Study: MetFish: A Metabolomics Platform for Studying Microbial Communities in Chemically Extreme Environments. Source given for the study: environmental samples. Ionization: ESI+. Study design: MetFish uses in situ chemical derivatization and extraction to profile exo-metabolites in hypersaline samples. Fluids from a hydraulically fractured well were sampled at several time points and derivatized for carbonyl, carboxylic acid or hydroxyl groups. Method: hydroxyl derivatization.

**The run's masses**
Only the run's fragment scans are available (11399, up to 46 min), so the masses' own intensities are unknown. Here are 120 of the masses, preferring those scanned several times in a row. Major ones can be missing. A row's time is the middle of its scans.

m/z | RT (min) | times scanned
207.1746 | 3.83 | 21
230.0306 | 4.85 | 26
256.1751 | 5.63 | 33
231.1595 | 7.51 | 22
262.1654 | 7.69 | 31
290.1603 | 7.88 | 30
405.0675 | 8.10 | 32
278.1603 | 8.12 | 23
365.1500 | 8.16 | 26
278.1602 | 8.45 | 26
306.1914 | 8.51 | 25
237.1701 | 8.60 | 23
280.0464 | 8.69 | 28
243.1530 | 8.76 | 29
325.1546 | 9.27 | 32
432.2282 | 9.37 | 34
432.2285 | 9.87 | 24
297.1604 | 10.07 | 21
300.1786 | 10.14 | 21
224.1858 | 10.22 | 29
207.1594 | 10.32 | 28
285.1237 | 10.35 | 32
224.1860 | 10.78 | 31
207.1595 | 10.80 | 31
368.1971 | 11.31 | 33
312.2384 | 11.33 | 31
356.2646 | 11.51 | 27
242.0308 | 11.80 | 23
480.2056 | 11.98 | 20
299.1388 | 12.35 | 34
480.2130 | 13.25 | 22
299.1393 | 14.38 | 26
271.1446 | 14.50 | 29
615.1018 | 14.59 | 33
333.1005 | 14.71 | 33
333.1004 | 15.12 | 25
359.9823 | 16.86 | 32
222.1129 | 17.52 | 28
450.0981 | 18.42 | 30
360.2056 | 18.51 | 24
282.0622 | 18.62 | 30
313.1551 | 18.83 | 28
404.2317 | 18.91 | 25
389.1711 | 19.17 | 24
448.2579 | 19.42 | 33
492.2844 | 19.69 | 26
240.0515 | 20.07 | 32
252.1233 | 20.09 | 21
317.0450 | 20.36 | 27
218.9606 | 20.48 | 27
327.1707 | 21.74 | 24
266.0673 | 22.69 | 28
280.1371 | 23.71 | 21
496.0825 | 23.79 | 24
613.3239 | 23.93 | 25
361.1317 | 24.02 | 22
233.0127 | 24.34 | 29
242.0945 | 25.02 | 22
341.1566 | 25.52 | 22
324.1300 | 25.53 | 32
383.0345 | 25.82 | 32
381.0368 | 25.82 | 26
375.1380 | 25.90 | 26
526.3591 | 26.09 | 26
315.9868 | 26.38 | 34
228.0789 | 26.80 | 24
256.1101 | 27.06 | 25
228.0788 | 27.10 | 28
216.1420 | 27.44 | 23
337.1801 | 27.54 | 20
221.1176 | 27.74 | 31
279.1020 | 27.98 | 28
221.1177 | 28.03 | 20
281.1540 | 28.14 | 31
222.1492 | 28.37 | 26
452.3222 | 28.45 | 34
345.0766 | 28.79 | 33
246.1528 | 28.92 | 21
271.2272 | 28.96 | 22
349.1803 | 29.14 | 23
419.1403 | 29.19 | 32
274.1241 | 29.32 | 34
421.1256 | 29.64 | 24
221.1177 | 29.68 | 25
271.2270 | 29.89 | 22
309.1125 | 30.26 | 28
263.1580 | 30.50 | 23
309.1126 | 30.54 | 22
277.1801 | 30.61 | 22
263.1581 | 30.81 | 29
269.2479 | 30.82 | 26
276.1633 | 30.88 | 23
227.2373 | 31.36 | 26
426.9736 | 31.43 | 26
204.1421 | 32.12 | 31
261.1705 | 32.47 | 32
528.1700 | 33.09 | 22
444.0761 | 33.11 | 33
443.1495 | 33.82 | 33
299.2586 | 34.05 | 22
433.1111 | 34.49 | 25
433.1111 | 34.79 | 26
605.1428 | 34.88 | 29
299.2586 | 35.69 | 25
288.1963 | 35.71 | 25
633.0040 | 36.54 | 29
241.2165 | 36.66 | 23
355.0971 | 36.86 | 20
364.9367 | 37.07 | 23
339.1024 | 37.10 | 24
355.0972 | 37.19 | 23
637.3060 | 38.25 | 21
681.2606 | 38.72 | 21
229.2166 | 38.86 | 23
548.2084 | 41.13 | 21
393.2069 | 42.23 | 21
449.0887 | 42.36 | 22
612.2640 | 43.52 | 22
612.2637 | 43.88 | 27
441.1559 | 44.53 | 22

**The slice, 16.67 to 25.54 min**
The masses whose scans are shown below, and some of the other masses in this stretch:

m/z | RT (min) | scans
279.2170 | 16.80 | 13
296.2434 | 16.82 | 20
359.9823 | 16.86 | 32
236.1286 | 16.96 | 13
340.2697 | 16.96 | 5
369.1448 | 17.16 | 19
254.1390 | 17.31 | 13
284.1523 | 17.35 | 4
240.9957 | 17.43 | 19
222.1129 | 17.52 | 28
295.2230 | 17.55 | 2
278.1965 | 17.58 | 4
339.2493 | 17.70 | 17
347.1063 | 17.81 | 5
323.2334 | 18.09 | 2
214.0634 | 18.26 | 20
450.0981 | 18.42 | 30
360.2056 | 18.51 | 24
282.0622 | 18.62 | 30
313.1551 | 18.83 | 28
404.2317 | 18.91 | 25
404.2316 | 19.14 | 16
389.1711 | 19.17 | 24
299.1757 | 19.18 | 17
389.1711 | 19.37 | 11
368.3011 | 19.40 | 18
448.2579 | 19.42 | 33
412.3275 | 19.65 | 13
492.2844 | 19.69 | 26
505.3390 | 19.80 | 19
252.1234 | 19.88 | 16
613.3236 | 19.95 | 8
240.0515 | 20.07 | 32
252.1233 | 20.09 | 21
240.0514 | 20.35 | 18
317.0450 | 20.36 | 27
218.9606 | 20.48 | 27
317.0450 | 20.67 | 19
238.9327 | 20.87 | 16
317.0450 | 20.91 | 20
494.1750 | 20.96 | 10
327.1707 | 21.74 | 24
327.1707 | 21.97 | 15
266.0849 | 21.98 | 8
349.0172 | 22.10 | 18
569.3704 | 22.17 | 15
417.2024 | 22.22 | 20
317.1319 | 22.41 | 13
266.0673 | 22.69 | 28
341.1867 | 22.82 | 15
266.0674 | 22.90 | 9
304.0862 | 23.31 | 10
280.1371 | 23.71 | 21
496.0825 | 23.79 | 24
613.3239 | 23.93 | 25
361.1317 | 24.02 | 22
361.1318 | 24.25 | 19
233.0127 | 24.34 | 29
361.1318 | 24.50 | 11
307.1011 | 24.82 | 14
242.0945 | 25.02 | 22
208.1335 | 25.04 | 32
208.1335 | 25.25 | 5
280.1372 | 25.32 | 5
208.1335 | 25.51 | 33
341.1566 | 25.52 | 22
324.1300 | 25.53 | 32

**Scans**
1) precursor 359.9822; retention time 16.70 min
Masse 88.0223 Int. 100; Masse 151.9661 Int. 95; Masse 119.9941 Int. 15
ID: Candidate ion formulas, none certain: C7H15KNO9S2+ 0.23. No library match.

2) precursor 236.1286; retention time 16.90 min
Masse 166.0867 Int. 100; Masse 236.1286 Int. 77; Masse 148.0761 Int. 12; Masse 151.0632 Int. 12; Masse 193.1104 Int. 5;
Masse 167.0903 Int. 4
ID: Ion C13H18NO3+, likely [M+H]+ of C13H17NO3; structure open.
Peak formulas, by exact mass: 148.0761 = C9H10NO+ (C4H8O2 lost) | 151.0632 = C8H9NO2+• | 166.0867 = C9H12NO2+ (C4H6O lost) | 236.1286 = C13H18NO3+ (precursor)
Candidates for C13H17NO3 [M+H]+, with the chance of each: CN(C)c1ccc(C(=O)OCC=CCO)cc1 (in silico), p=9% | CC(=O)C(C)OC(=O)c1ccc(N(C)C)cc1 (in silico), p=3% | other, p=88%

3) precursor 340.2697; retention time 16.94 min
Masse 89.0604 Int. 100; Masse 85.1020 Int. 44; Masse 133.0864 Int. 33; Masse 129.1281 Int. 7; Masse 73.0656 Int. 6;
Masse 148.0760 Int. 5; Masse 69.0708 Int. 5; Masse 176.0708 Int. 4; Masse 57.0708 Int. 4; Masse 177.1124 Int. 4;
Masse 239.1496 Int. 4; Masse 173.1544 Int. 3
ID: Ion C16H38NO6+, likely [M+NH4]+ of C16H34O6; structure open. Class: Organooxygen compounds.
Peak formulas, by exact mass: 69.0708 = C5H9+ | 73.0656 = C4H9O+ | 85.1020 = C6H13+ | 89.0604 = C4H9O2+ | 129.1281 = C8H17O+ | 133.0864 = C6H13O3+

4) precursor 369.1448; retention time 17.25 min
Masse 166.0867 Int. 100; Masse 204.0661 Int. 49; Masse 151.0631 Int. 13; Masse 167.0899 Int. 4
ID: Ion C20H21N2O5+; neutral C20H20N2O5, RDBE 12; structure open.
Peak formulas, by exact mass: 151.0631 = C8H9NO2+• | 166.0867 = C9H12NO2+ | 204.0661 = C11H10NO3+

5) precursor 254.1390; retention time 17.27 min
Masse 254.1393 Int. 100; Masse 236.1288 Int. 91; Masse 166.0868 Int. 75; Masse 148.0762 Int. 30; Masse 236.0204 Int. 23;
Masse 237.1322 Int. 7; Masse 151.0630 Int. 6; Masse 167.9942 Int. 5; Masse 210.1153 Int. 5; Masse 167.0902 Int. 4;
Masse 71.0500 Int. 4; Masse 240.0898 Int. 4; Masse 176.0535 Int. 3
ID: Ion C13H20NO4+, likely [M+H]+ of C13H19NO4; structure open.
Peak formulas, by exact mass: 71.0500 = C4H7O+ | 148.0762 = C9H10NO+ | 166.0868 = C9H12NO2+ (C4H8O2 lost) | 236.1288 = C13H18NO3+ (H2O lost) | 254.1393 = C13H20NO4+ (precursor)

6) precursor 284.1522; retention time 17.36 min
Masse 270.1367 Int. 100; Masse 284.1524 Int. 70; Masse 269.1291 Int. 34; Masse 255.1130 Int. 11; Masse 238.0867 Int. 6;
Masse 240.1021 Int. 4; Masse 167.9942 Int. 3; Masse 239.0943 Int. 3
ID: Ion formula probably C15H18N5O+.
Peak formulas, by exact mass: 255.1130 = C13H13N5O+• | 269.1291 = C14H15N5O+• | 270.1367 = C14H16N5O+ (CH2 lost) | 284.1524 = C15H18N5O+ (precursor)

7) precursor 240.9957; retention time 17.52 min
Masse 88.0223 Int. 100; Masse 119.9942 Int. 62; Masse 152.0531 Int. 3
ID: Candidate ion formulas, none certain: C5H9N2O5S2+ 0.08. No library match.

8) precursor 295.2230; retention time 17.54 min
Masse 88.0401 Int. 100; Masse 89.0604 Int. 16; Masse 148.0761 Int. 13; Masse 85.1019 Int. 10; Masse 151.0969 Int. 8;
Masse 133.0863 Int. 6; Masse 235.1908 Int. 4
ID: The ion is C13H31N2O5+. Another ion of the same compound would help confirm this.
Peak formulas, by exact mass: 85.1019 = C6H13+ | 88.0401 = C3H6NO2+ | 89.0604 = C4H9O2+ | 133.0863 = C6H13O3+ | 148.0761 = C9H10NO+ | 151.0969 = C6H15O4+

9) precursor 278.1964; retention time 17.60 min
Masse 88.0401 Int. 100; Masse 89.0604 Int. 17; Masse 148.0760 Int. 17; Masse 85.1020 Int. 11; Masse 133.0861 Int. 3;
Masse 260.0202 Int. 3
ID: The ion is C13H28NO5+.
Peak formulas, by exact mass: 85.1020 = C6H13+ | 88.0401 = C3H6NO2+ | 89.0604 = C4H9O2+ | 148.0760 = C9H10NO+

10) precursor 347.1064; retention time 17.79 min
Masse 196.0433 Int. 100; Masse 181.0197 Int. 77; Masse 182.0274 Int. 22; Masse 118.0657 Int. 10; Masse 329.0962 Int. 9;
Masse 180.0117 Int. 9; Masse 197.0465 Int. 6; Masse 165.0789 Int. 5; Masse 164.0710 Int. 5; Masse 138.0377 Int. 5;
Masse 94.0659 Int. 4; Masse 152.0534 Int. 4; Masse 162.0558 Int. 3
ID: Ion C17H19N2O4S+, likely [M+H]+ of C17H18N2O4S; structure open.
Peak formulas, by exact mass: 94.0659 = C6H8N+ | 118.0657 = C8H8N+ | 138.0377 = C7H8NS+ | 164.0710 = C9H10NO2+ | 180.0117 = C8H6NO2S+ | 181.0197 = C8H7NO2S+• | 182.0274 = C8H8NO2S+ | 196.0433 = C9H10NO2S+ | 329.0962 = C17H17N2O3S+ (H2O lost)

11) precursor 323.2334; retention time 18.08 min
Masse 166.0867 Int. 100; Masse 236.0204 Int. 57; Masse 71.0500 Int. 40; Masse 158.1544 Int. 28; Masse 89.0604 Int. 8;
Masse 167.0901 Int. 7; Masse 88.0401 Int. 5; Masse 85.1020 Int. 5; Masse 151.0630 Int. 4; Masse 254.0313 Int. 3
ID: By mass alone: 89.0604 C4H9O2+, 88.0401 C3H6NO2+, 71.0500 C4H7O+. No confident formula. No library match.

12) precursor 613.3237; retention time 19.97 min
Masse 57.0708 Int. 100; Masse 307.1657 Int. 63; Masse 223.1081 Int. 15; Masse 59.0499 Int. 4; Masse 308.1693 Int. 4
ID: Possibly a dimer of the ion at 307.1657. By mass alone: 57.0708 C4H9+. No confident formula. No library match.

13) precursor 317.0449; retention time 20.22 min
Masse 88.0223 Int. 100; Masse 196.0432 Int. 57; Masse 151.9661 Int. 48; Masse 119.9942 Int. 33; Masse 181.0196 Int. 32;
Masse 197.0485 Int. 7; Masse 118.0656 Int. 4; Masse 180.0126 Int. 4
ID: Candidate ion formulas, none certain: C11H13N2O7S+ 0.08. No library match.

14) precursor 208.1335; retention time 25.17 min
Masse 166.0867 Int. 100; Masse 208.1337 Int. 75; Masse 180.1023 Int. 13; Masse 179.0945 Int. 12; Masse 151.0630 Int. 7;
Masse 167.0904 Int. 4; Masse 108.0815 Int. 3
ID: Level 3: related to the [M+H]+ ion of m-Cumenyl methylcarbamate, CNC(=O)Oc1cccc(C(C)C)c1, with +CH2 (+14.0157 Da). (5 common, 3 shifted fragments) That gives C12H17NO2 ([M+H]+). Most simply one more CH2 (methylated form or homolog), position undetermined. The formula is firmer than the structure.
Peak formulas, by exact mass: 166.0867 = C9H12NO2+ (C3H6 lost) | 179.0945 = C10H13NO2+• | 180.1023 = C10H14NO2+ (C2H4 lost) | 208.1337 = C12H18NO2+ (precursor)

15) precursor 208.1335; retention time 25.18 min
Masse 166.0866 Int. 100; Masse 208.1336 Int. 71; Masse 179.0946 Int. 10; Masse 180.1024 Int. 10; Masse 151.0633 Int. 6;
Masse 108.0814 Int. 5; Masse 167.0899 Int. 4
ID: The ion is C12H18NO2+.
Peak formulas, by exact mass: 108.0814 = C7H10N+ | 166.0866 = C9H12NO2+ (C3H6 lost) | 179.0946 = C10H13NO2+• | 180.1024 = C10H14NO2+ (C2H4 lost) | 208.1336 = C12H18NO2+ (precursor)

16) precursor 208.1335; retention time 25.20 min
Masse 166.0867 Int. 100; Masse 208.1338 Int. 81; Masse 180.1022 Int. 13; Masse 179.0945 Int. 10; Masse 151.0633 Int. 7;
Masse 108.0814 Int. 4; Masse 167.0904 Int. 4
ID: The ion is C12H18NO2+.
Peak formulas, by exact mass: 166.0867 = C9H12NO2+ (C3H6 lost) | 179.0945 = C10H13NO2+• | 180.1022 = C10H14NO2+ (C2H4 lost) | 208.1338 = C12H18NO2+ (precursor)

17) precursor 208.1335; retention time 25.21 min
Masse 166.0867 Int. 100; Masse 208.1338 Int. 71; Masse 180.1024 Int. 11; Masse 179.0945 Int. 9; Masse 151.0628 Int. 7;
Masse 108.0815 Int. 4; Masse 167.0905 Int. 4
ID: The ion is C12H18NO2+.
Peak formulas, by exact mass: 166.0867 = C9H12NO2+ (C3H6 lost) | 180.1024 = C10H14NO2+ (C2H4 lost) | 208.1338 = C12H18NO2+ (precursor)

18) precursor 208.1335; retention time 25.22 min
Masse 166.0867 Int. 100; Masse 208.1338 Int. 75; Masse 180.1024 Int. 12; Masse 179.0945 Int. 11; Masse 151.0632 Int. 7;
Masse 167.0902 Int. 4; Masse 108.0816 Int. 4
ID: The ion is C12H18NO2+.
Peak formulas, by exact mass: 108.0816 = C7H10N+ | 166.0867 = C9H12NO2+ (C3H6 lost) | 179.0945 = C10H13NO2+• | 180.1024 = C10H14NO2+ (C2H4 lost) | 208.1338 = C12H18NO2+ (precursor)

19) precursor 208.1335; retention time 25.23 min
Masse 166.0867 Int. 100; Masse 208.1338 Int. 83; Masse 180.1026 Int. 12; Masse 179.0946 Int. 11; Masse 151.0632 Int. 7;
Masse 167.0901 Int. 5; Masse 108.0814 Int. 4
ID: The ion is C12H18NO2+.
Peak formulas, by exact mass: 108.0814 = C7H10N+ | 166.0867 = C9H12NO2+ (C3H6 lost) | 179.0946 = C10H13NO2+• | 180.1026 = C10H14NO2+ (C2H4 lost) | 208.1338 = C12H18NO2+ (precursor)

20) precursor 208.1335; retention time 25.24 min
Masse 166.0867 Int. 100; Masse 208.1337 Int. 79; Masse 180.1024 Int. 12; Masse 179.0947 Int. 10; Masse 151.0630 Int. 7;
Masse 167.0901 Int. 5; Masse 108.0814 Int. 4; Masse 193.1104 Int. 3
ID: The ion is C12H18NO2+.
Peak formulas, by exact mass: 108.0814 = C7H10N+ | 166.0867 = C9H12NO2+ (C3H6 lost) | 179.0947 = C10H13NO2+• | 180.1024 = C10H14NO2+ (C2H4 lost) | 208.1337 = C12H18NO2+ (precursor)

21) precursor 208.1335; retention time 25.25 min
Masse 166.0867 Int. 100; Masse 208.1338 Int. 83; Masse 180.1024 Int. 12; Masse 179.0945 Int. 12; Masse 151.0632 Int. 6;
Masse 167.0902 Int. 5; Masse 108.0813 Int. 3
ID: The ion is C12H18NO2+. Class: Benzene and substituted derivatives.
Peak formulas, by exact mass: 166.0867 = C9H12NO2+ (C3H6 lost) | 179.0945 = C10H13NO2+• | 180.1024 = C10H14NO2+ (C2H4 lost) | 208.1338 = C12H18NO2+ (precursor)

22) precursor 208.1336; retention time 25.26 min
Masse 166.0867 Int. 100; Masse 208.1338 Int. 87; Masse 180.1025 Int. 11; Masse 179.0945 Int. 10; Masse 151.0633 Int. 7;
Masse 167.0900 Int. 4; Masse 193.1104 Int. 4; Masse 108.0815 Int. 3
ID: The ion is C12H18NO2+.
Peak formulas, by exact mass: 166.0867 = C9H12NO2+ (C3H6 lost) | 180.1025 = C10H14NO2+ (C2H4 lost) | 208.1338 = C12H18NO2+ (precursor)

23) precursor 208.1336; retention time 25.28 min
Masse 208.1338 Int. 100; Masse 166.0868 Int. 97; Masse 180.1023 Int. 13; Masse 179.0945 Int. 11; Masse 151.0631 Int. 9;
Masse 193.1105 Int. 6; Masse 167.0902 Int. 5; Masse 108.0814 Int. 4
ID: The ion is C12H18NO2+.
Peak formulas, by exact mass: 166.0868 = C9H12NO2+ (C3H6 lost) | 179.0945 = C10H13NO2+• | 180.1023 = C10H14NO2+ (C2H4 lost) | 208.1338 = C12H18NO2+ (precursor)

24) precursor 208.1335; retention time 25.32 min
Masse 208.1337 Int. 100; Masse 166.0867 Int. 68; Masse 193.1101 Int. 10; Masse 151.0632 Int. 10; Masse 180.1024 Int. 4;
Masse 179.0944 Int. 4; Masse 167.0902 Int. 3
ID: The ion is C12H18NO2+.
Peak formulas, by exact mass: 151.0632 = C8H9NO2+• | 166.0867 = C9H12NO2+ (C3H6 lost) | 180.1024 = C10H14NO2+ (C2H4 lost) | 193.1101 = C11H15NO2+• | 208.1337 = C12H18NO2+ (precursor)

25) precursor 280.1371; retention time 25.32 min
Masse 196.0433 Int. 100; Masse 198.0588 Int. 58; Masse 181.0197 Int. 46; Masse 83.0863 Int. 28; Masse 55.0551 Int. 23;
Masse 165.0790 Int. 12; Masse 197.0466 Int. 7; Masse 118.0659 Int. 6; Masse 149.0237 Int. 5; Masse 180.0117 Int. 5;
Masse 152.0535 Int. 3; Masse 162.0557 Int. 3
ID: C15H22NO2S+ fits the precursor's mass; [M+H]+ of C15H21NO2S. Structure not assigned.
Peak formulas, by exact mass: 55.0551 = C4H7+ | 83.0863 = C6H11+ | 118.0659 = C8H8N+ | 165.0790 = C9H11NO2+• | 180.0117 = C8H6NO2S+ | 181.0197 = C8H7NO2S+• | 196.0433 = C9H10NO2S+ (C6H12 lost) | 198.0588 = C9H12NO2S+ (C6H10 lost)

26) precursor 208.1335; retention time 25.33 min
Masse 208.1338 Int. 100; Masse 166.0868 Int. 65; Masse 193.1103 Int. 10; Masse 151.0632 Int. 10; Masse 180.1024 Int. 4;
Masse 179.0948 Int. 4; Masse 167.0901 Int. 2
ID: The ion is C12H18NO2+.
Peak formulas, by exact mass: 151.0632 = C8H9NO2+• | 166.0868 = C9H12NO2+ (C3H6 lost) | 180.1024 = C10H14NO2+ (C2H4 lost) | 193.1103 = C11H15NO2+• | 208.1338 = C12H18NO2+ (precursor)

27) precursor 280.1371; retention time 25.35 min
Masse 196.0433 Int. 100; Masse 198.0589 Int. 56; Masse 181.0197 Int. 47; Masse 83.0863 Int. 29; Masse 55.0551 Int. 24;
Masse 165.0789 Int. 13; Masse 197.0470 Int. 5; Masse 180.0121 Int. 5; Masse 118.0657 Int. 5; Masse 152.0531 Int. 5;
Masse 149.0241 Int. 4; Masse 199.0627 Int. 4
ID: Best formula C15H21NO2S as [M+H]+; not identified further.
Peak formulas, by exact mass: 55.0551 = C4H7+ | 83.0863 = C6H11+ | 118.0657 = C8H8N+ | 152.0531 = C8H10NS+ | 165.0789 = C9H11NO2+• | 180.0121 = C8H6NO2S+ | 181.0197 = C8H7NO2S+• | 196.0433 = C9H10NO2S+ (C6H12 lost) | 198.0589 = C9H12NO2S+ (C6H10 lost)

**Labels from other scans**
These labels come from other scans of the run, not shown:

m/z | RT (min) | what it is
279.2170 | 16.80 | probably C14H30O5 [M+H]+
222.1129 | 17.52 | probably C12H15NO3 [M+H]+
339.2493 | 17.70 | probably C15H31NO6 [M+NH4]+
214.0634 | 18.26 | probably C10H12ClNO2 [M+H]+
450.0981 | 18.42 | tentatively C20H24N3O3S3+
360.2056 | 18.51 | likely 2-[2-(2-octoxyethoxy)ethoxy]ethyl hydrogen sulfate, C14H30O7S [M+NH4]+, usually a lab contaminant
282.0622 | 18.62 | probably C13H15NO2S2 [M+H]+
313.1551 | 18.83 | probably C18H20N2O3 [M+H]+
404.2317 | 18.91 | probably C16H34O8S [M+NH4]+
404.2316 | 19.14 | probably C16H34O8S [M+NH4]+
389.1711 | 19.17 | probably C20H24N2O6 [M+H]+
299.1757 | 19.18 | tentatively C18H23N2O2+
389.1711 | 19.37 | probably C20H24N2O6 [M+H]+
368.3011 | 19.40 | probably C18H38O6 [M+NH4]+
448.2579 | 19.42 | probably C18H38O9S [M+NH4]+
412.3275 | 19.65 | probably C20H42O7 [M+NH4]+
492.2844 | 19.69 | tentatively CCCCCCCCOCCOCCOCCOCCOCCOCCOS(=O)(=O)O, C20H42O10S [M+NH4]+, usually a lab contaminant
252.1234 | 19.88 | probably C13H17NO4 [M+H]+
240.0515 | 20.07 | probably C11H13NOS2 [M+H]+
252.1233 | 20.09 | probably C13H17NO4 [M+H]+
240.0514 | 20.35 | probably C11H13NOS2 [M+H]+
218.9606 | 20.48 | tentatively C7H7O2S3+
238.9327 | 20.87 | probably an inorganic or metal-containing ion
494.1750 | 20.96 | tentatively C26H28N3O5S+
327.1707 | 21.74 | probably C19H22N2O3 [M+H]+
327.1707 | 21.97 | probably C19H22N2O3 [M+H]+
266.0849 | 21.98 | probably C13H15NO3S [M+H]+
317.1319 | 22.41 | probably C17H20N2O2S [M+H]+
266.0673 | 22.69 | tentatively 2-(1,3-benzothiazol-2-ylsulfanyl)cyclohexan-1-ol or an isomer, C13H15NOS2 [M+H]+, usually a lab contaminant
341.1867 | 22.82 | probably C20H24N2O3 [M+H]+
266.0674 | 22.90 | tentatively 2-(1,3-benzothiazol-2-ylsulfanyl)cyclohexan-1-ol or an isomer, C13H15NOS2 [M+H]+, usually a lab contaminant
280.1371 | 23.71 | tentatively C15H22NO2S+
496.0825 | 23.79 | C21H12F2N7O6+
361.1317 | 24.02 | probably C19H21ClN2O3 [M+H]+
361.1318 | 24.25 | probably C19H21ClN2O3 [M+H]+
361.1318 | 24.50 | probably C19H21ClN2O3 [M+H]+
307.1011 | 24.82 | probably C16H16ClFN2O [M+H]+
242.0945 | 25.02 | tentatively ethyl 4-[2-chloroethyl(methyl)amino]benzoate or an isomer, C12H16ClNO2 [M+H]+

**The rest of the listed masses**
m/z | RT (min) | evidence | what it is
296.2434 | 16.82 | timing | probably [M+NH4]+ of the molecule that gives 279.2170 (C14H30O5)
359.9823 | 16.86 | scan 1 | not assigned
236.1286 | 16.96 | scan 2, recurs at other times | probably C13H17NO3 [M+H]+ (perhaps background, or a peak's tail)
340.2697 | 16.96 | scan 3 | probably C16H34O6 [M+NH4]+
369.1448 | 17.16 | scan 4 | C20H21N2O5+
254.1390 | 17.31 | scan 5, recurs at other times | probably C13H19NO4 [M+H]+ (perhaps background, or a peak's tail)
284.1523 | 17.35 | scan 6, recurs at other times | tentatively C15H18N5O+ (perhaps background, or a peak's tail)
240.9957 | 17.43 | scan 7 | not assigned
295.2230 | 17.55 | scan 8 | probably C13H31N2O5+
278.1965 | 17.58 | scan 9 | C13H28NO5+
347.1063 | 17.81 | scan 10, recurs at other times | probably C17H18N2O4S [M+H]+ (perhaps background, or a peak's tail)
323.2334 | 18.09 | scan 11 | not assigned
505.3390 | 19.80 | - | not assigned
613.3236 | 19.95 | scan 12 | not assigned
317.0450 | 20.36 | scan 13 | not assigned
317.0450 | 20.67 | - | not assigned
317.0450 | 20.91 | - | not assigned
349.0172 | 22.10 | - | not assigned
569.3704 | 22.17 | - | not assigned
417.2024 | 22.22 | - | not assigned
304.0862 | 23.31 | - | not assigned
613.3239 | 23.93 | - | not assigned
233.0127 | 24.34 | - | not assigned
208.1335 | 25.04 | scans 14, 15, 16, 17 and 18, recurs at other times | probably C12H17NO2 [M+H]+ (perhaps background, or a peak's tail)
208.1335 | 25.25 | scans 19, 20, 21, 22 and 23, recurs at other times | C12H18NO2+ (perhaps background, or a peak's tail)
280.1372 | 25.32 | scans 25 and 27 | probably C15H21NO2S [M+H]+
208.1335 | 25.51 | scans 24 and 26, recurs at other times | C12H18NO2+ (perhaps background, or a peak's tail)
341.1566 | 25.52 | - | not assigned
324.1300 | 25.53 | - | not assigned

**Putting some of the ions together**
- At 16.80 min, 2 masses probably come from one molecule, C14H30O5: 279.2170 [M+H]+ and 296.2434 [M+NH4]+.